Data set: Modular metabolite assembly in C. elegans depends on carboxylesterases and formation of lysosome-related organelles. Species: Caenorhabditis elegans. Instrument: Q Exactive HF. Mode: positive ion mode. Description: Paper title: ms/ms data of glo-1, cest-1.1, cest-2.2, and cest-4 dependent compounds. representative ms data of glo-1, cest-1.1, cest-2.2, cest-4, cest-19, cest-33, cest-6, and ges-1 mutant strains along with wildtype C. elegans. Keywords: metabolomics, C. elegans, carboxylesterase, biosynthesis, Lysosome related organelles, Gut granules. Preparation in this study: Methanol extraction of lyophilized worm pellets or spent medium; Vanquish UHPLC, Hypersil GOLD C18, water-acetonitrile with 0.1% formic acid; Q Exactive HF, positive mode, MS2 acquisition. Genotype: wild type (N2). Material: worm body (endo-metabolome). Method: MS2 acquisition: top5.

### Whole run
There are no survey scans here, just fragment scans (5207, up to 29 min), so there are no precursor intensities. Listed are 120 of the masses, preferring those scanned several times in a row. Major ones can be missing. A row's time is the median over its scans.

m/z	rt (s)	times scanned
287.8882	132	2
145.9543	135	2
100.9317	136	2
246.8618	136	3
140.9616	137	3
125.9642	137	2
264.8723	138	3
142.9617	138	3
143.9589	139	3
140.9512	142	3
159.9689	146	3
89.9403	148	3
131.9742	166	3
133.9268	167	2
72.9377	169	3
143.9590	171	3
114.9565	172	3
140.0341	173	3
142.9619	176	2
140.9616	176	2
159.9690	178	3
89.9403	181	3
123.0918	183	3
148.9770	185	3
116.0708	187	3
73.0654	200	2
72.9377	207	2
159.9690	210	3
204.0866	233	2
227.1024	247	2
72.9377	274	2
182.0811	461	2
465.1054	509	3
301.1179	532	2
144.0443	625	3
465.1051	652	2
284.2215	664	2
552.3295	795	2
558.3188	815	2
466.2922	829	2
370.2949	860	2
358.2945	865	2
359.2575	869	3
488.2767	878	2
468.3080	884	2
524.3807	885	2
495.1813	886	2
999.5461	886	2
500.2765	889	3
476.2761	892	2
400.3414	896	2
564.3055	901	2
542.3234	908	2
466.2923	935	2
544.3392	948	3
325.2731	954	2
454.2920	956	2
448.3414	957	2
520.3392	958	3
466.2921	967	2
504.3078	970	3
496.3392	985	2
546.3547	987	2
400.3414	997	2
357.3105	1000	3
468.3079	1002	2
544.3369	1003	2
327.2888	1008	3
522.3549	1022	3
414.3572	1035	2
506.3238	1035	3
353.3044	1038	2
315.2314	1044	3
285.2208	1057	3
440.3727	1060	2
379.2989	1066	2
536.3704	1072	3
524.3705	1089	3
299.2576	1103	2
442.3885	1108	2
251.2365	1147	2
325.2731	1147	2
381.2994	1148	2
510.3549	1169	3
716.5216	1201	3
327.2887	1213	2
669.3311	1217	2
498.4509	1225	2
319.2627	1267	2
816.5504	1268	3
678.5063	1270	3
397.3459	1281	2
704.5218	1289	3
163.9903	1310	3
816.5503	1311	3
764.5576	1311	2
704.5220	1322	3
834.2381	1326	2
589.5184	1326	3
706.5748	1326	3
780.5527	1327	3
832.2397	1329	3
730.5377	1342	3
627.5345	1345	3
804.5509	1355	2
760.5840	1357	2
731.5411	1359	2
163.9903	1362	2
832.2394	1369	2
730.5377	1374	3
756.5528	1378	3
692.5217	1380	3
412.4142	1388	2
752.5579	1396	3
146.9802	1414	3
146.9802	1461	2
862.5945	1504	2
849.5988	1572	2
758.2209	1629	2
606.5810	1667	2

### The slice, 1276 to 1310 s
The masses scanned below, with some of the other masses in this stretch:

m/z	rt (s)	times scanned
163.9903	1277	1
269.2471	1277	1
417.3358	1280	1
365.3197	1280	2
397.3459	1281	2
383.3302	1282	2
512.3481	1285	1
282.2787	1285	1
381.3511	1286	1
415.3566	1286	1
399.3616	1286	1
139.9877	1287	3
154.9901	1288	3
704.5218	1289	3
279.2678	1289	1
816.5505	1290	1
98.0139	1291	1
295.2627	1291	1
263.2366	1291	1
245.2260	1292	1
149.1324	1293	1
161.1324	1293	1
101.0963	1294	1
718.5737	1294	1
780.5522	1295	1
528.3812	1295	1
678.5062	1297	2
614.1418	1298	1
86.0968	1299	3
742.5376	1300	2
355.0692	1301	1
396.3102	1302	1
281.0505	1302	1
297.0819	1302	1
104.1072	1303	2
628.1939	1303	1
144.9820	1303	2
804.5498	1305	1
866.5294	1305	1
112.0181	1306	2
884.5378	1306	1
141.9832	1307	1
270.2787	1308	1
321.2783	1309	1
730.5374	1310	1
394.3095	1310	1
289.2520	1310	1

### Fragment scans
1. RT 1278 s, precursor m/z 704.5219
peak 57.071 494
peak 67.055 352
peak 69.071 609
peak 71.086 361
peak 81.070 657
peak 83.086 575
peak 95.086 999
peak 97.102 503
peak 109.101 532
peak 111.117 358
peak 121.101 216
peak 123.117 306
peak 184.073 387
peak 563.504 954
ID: Ion formula C38H75NO8P+; adduct and structure open. (p = 1.00). Likely class: Glycerophospholipids.
Peaks: m/z 57.071 C4H9+; m/z 67.055 C5H7+; m/z 69.071 C5H9+; m/z 71.086 C5H11+; m/z 81.070 C6H9+; m/z 83.086 C6H11+; m/z 95.086 C7H11+; m/z 97.102 C7H13+; m/z 109.101 C8H13+; m/z 111.117 C8H15+; m/z 121.101 C9H13+; m/z 123.117 C9H15+; m/z 184.073 C5H15NO4P+; m/z 563.504 C36H67O4+

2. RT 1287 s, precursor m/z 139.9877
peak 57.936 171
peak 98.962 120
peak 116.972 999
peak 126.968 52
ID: Reads as inorganic or metal-containing ion. (p = 0.80)

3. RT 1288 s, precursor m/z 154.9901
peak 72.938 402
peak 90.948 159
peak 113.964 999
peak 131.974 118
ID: Reads as inorganic or metal-containing ion. (p = 0.80)

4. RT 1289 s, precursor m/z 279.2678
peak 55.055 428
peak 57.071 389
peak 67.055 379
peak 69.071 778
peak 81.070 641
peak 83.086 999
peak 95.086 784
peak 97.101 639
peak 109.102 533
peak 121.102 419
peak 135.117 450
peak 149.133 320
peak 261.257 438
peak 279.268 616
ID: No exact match. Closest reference: FA 16:1 ([M+H-H2O]+ 237.2213), shifted by +42.0470 (+C3H6). 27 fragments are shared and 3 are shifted. That gives C19H35O+. Reads as C3H6 more (longer chain).
Peaks: m/z 55.055 C4H7+; m/z 57.071 C4H9+; m/z 67.055 C5H7+; m/z 69.071 C5H9+; m/z 81.070 C6H9+; m/z 83.086 C6H11+; m/z 95.086 C7H11+; m/z 97.101 C7H13+; m/z 109.102 C8H13+; m/z 121.102 C9H13+; m/z 135.117 C10H15+; m/z 149.133 C11H17+; m/z 279.268 precursor

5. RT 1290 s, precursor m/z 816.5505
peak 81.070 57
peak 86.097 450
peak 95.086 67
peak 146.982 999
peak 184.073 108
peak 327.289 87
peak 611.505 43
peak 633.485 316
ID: C45H80NNaO8P+; most likely C45H80NO8P as [M+Na]+. No structure assigned. (p = 0.90). Likely class: Glycerophospholipids.
Peaks: m/z 81.070 C6H9+; m/z 86.097 C5H12N+; m/z 95.086 C7H11+; m/z 146.982 C2H5NaO4P+; m/z 633.485 C33H71NaO7P+

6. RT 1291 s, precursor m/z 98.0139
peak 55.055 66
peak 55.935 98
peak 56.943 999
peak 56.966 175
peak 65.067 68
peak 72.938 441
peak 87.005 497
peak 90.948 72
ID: Reads as inorganic or metal-containing ion. (p = 0.80)

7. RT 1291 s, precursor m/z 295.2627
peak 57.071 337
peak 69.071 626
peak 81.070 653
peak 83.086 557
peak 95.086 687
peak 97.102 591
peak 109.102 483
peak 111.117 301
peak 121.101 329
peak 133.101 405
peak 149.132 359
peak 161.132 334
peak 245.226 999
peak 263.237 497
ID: A weak lead: FA 18:1;O methyl ester, C19H36O3, [M+H-H2O]+. (p = 0.66).
Peaks: m/z 57.071 C4H9+; m/z 69.071 C5H9+; m/z 81.070 C6H9+; m/z 83.086 C6H11+; m/z 95.086 C7H11+; m/z 97.102 C7H13+; m/z 109.102 C8H13+; m/z 111.117 C8H15+; m/z 121.101 C9H13+; m/z 133.101 C10H13+; m/z 149.132 C11H17+; m/z 161.132 C12H17+; m/z 245.226 C18H29+; m/z 263.237 C18H31O+

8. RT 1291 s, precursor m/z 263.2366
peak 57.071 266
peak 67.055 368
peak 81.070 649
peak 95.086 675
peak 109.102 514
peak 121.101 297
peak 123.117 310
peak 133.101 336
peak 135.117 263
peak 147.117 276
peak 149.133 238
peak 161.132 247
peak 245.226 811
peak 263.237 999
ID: Ion formula C18H31O+; adduct and structure open. (p = 1.00). Likely class: Fatty Acyls.
Peaks: m/z 57.071 C4H9+; m/z 67.055 C5H7+; m/z 81.070 C6H9+; m/z 95.086 C7H11+; m/z 109.102 C8H13+; m/z 121.101 C9H13+; m/z 123.117 C9H15+; m/z 133.101 C10H13+; m/z 135.117 C10H15+; m/z 147.117 C11H15+; m/z 149.133 C11H17+; m/z 161.132 C12H17+; m/z 245.226 C18H29+; m/z 263.237 precursor

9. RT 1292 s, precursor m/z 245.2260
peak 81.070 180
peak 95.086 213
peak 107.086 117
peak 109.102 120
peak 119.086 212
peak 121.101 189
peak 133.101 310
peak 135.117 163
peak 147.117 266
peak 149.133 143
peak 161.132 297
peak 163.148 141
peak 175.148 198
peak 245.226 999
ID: Ion formula C18H29+; adduct and structure open. (p = 1.00).
Chance of each structure for C18H30O [M+H-H2O]+: octadeca-7,9,12,15-tetraen-6-ol, CCC=CCC=CCC=CC=CC(O)CCCCC 0.27; octadeca-3,6,10,12-tetraen-9-ol, CCC=CCC=CCC(O)C=CC=CCCCCC 0.06; octadeca-4,6,9,12-tetraen-3-ol, CCCCCC=CCC=CCC=CC=CC(O)CC 0.04; other 0.63
Peaks: m/z 81.070 C6H9+; m/z 95.086 C7H11+; m/z 107.086 C8H11+; m/z 109.102 C8H13+; m/z 119.086 C9H11+; m/z 121.101 C9H13+; m/z 133.101 C10H13+; m/z 135.117 C10H15+; m/z 147.117 C11H15+; m/z 149.133 C11H17+; m/z 161.132 C12H17+; m/z 163.148 C12H19+; m/z 175.148 C13H19+; m/z 245.226 precursor

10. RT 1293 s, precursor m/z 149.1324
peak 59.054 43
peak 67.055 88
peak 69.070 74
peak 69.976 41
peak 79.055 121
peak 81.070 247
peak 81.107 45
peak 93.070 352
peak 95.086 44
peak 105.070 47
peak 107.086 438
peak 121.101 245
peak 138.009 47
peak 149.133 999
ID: Ion formula C11H17+; adduct and structure open. (p = 1.00).
Peaks: m/z 67.055 C5H7+; m/z 69.070 C5H9+; m/z 79.055 C6H7+; m/z 81.070 C6H9+; m/z 93.070 C7H9+; m/z 95.086 C7H11+; m/z 105.070 C8H9+; m/z 107.086 C8H11+; m/z 121.101 C9H13+; m/z 149.133 precursor

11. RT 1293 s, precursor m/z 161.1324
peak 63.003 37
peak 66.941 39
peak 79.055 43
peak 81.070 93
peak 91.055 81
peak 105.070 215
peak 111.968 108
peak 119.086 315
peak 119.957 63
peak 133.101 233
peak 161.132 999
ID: Ion formula C12H17+; adduct and structure open. (p = 1.00).
Chance of each structure for C12H18O [M+H-H2O]+: CC1(C)C2CC=C(C3(O)CC3)C1C2 0.13; 2-ethenyl-6-ethylidenebicyclo[2.2.2]octan-2-ol, C=CC1(O)CC2CCC1C(=CC)C2 0.08; other 0.79
Peaks: m/z 79.055 C6H7+; m/z 81.070 C6H9+; m/z 91.055 C7H7+; m/z 105.070 C8H9+; m/z 119.086 C9H11+; m/z 133.101 C10H13+; m/z 161.132 precursor

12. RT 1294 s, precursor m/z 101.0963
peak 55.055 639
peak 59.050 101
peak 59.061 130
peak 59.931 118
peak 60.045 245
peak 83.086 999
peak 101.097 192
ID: C6H13O+; most likely C6H12O as [M+H]+. No structure assigned. (p = 0.89).
Chance of each structure for C6H12O [M+H]+: Ethyl isopropyl ketone, CCC(=O)C(C)C 0.12; Methyl isobutyl ketone, CC(=O)CC(C)C 0.03; other 0.85
Peaks: m/z 55.055 C4H7+; m/z 59.050 C3H7O+; m/z 83.086 C6H11+; m/z 101.097 precursor

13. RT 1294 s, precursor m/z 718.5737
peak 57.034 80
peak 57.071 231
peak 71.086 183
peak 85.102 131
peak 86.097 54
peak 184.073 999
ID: [M+H]+ of PC O-32:1, C40H80NO7P (rule-based lipid annotation).
Peaks: m/z 57.034 C3H5O+; m/z 57.071 C4H9+; m/z 71.086 C5H11+; m/z 85.102 C6H13+; m/z 86.097 C5H12N+; m/z 184.073 C5H15NO4P+

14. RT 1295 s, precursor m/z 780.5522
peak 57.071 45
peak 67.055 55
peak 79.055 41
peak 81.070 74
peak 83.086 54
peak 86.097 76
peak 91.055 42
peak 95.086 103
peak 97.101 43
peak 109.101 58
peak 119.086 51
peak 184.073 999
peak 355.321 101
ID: Lipid: PC 36:5 (C44H78NO8P, [M+H]+).
Peaks: m/z 57.071 C4H9+; m/z 67.055 C5H7+; m/z 79.055 C6H7+; m/z 81.070 C6H9+; m/z 83.086 C6H11+; m/z 86.097 C5H12N+; m/z 91.055 C7H7+; m/z 95.086 C7H11+; m/z 97.101 C7H13+; m/z 109.101 C8H13+; m/z 119.086 C9H11+; m/z 184.073 C5H15NO4P+; m/z 355.321 C22H43O3+

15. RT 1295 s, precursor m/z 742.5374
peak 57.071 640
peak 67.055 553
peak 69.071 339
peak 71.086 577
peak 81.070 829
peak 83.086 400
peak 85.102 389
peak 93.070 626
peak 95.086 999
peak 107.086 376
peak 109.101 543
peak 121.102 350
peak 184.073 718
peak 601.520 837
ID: Ion formula C41H77NO8P+; adduct and structure open. (p = 1.00). Likely class: Glycerophospholipids.
Peaks: m/z 57.071 C4H9+; m/z 67.055 C5H7+; m/z 69.071 C5H9+; m/z 71.086 C5H11+; m/z 81.070 C6H9+; m/z 83.086 C6H11+; m/z 85.102 C6H13+; m/z 93.070 C7H9+; m/z 95.086 C7H11+; m/z 107.086 C8H11+; m/z 109.101 C8H13+; m/z 121.102 C9H13+; m/z 184.073 C5H15NO4P+; m/z 601.520 C39H69O4+

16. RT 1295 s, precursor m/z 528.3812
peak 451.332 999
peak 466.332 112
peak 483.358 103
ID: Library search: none. Candidate ion formulas, none certain: C29H55NO5P+, score 0.15.

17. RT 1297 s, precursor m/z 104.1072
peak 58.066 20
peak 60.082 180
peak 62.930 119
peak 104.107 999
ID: Choline, C[N+](C)(C)CCO; C5H14NO, [M]+. No standard was run. (p = 0.92). Likely class: Organonitrogen compounds.
Chance of each structure for C5H14NO [M]+: Choline, C[N+](C)(C)CCO 0.92; other 0.08
Peaks: m/z 58.066 C3H8N+ dimethyliminium; m/z 60.082 C3H10N+ protonated trimethylamine; m/z 104.107 precursor

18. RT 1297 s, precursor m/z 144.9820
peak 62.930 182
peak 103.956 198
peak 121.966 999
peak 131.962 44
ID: Reads as inorganic or metal-containing ion. (p = 0.80)

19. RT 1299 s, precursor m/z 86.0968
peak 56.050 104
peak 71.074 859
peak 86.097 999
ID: Best ion formula, uncertain: C5H12N+. (p = 0.84).
Chance of each structure: n,n,n-trimethylethenaminium, C=C[N+](C)(C)C as [M]+ 0.17; diethyl(methanidylidene)azanium, [CH-]=[N+](CC)CC as [M+H]+ 0.07; N-ethenyl-N-methylethanamine, C=CN(C)CC as [M+H]+ 0.03; other 0.73
Peaks: m/z 56.050 C3H6N+; m/z 86.097 precursor

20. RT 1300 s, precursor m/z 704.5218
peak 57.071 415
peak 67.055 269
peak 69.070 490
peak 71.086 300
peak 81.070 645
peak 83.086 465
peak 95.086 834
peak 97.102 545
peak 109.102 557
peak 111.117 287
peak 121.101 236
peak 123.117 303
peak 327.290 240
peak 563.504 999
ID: Ion formula C38H75NO8P+; adduct and structure open. (p = 1.00). Likely class: Glycerophospholipids.
Peaks: m/z 57.071 C4H9+; m/z 67.055 C5H7+; m/z 69.070 C5H9+; m/z 71.086 C5H11+; m/z 81.070 C6H9+; m/z 83.086 C6H11+; m/z 95.086 C7H11+; m/z 97.102 C7H13+; m/z 109.102 C8H13+; m/z 111.117 C8H15+; m/z 121.101 C9H13+; m/z 123.117 C9H15+; m/z 327.290 C20H39O3+; m/z 563.504 C36H67O4+

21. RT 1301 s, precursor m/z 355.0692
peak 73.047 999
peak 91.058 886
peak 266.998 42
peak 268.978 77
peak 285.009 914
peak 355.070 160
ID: Reads as siloxane background ion. (p = 0.95)

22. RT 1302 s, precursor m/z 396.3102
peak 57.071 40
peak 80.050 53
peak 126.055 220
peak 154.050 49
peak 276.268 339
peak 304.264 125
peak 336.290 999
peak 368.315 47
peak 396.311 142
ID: Ion formula C23H42NO4+; adduct and structure open.

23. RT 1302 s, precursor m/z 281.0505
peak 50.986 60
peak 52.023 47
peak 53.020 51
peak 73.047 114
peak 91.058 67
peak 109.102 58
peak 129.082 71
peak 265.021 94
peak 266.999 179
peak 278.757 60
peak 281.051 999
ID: Reads as siloxane background ion. A better scan would help confirm this. (p = 0.93)

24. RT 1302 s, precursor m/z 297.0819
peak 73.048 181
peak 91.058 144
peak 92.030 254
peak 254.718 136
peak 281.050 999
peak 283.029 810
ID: Reads as siloxane background ion. (p = 0.95)

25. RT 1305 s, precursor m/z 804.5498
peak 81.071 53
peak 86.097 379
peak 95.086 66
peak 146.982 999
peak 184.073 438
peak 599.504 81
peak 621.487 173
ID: C44H80NNaO8P+; most likely C44H80NO8P as [M+Na]+. No structure assigned. (p = 0.74). Likely class: Glycerophospholipids.
Peaks: m/z 81.071 C6H9+; m/z 86.097 C5H12N+; m/z 95.086 C7H11+; m/z 146.982 C2H5NaO4P+

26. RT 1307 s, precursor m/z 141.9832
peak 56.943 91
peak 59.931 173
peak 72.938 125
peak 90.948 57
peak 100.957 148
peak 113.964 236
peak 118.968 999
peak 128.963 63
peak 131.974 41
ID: Reads as inorganic or metal-containing ion. (p = 0.80)

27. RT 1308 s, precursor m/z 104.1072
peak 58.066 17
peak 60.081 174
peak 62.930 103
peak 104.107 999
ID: Choline, C[N+](C)(C)CCO; C5H14NO, [M]+. No standard was run. (p = 0.92). Likely class: Organonitrogen compounds.
Chance of each structure for C5H14NO [M]+: Choline, C[N+](C)(C)CCO 0.92; other 0.08
Peaks: m/z 58.066 C3H8N+ dimethyliminium; m/z 60.081 C3H10N+ protonated trimethylamine; m/z 104.107 precursor

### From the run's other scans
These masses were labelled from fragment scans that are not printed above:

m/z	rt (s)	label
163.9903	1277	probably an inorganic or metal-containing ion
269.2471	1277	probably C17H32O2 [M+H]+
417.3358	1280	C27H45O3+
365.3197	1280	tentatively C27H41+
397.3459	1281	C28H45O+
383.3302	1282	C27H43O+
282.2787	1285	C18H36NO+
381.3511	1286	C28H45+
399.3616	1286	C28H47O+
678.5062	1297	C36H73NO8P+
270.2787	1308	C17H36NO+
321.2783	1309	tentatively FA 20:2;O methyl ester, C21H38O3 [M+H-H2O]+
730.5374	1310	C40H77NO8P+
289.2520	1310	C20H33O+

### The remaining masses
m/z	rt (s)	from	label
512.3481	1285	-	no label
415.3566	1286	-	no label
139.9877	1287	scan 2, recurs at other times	probably an inorganic or metal-containing ion (perhaps background, or a peak's tail)
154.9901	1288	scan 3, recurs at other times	probably an inorganic or metal-containing ion (perhaps background, or a peak's tail)
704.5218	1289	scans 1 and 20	C38H75NO8P+
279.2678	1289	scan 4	C19H35O+
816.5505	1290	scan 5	probably C45H80NO8P [M+Na]+
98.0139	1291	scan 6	probably an inorganic or metal-containing ion
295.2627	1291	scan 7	tentatively FA 18:1;O methyl ester, C19H36O3 [M+H-H2O]+
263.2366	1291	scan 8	C18H31O+
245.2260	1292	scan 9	C18H29+
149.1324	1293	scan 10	C11H17+
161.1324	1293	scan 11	C12H17+
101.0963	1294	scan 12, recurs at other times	probably C6H12O [M+H]+ (perhaps background, or a peak's tail)
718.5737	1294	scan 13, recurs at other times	PC O-32:1, C40H80NO7P [M+H]+ (perhaps background, or a peak's tail)
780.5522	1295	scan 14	PC 36:5, C44H78NO8P [M+H]+
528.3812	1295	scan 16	no label
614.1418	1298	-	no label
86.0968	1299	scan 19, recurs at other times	tentatively C5H12N+ (perhaps background, or a peak's tail)
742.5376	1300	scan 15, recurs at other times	C41H77NO8P+ (perhaps background, or a peak's tail)
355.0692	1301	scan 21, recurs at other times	probably a siloxane background ion (perhaps background, or a peak's tail)
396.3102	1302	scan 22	probably C23H42NO4+
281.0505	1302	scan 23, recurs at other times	probably a siloxane background ion (perhaps background, or a peak's tail)
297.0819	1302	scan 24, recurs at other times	probably a siloxane background ion (perhaps background, or a peak's tail)
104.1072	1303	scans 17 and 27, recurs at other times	Choline, C5H14NO [M]+ (perhaps background, or a peak's tail)
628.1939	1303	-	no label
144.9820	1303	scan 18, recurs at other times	probably an inorganic or metal-containing ion (perhaps background, or a peak's tail)
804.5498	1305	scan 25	probably C44H80NO8P [M+Na]+
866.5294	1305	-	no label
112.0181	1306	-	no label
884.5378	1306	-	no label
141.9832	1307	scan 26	probably an inorganic or metal-containing ion
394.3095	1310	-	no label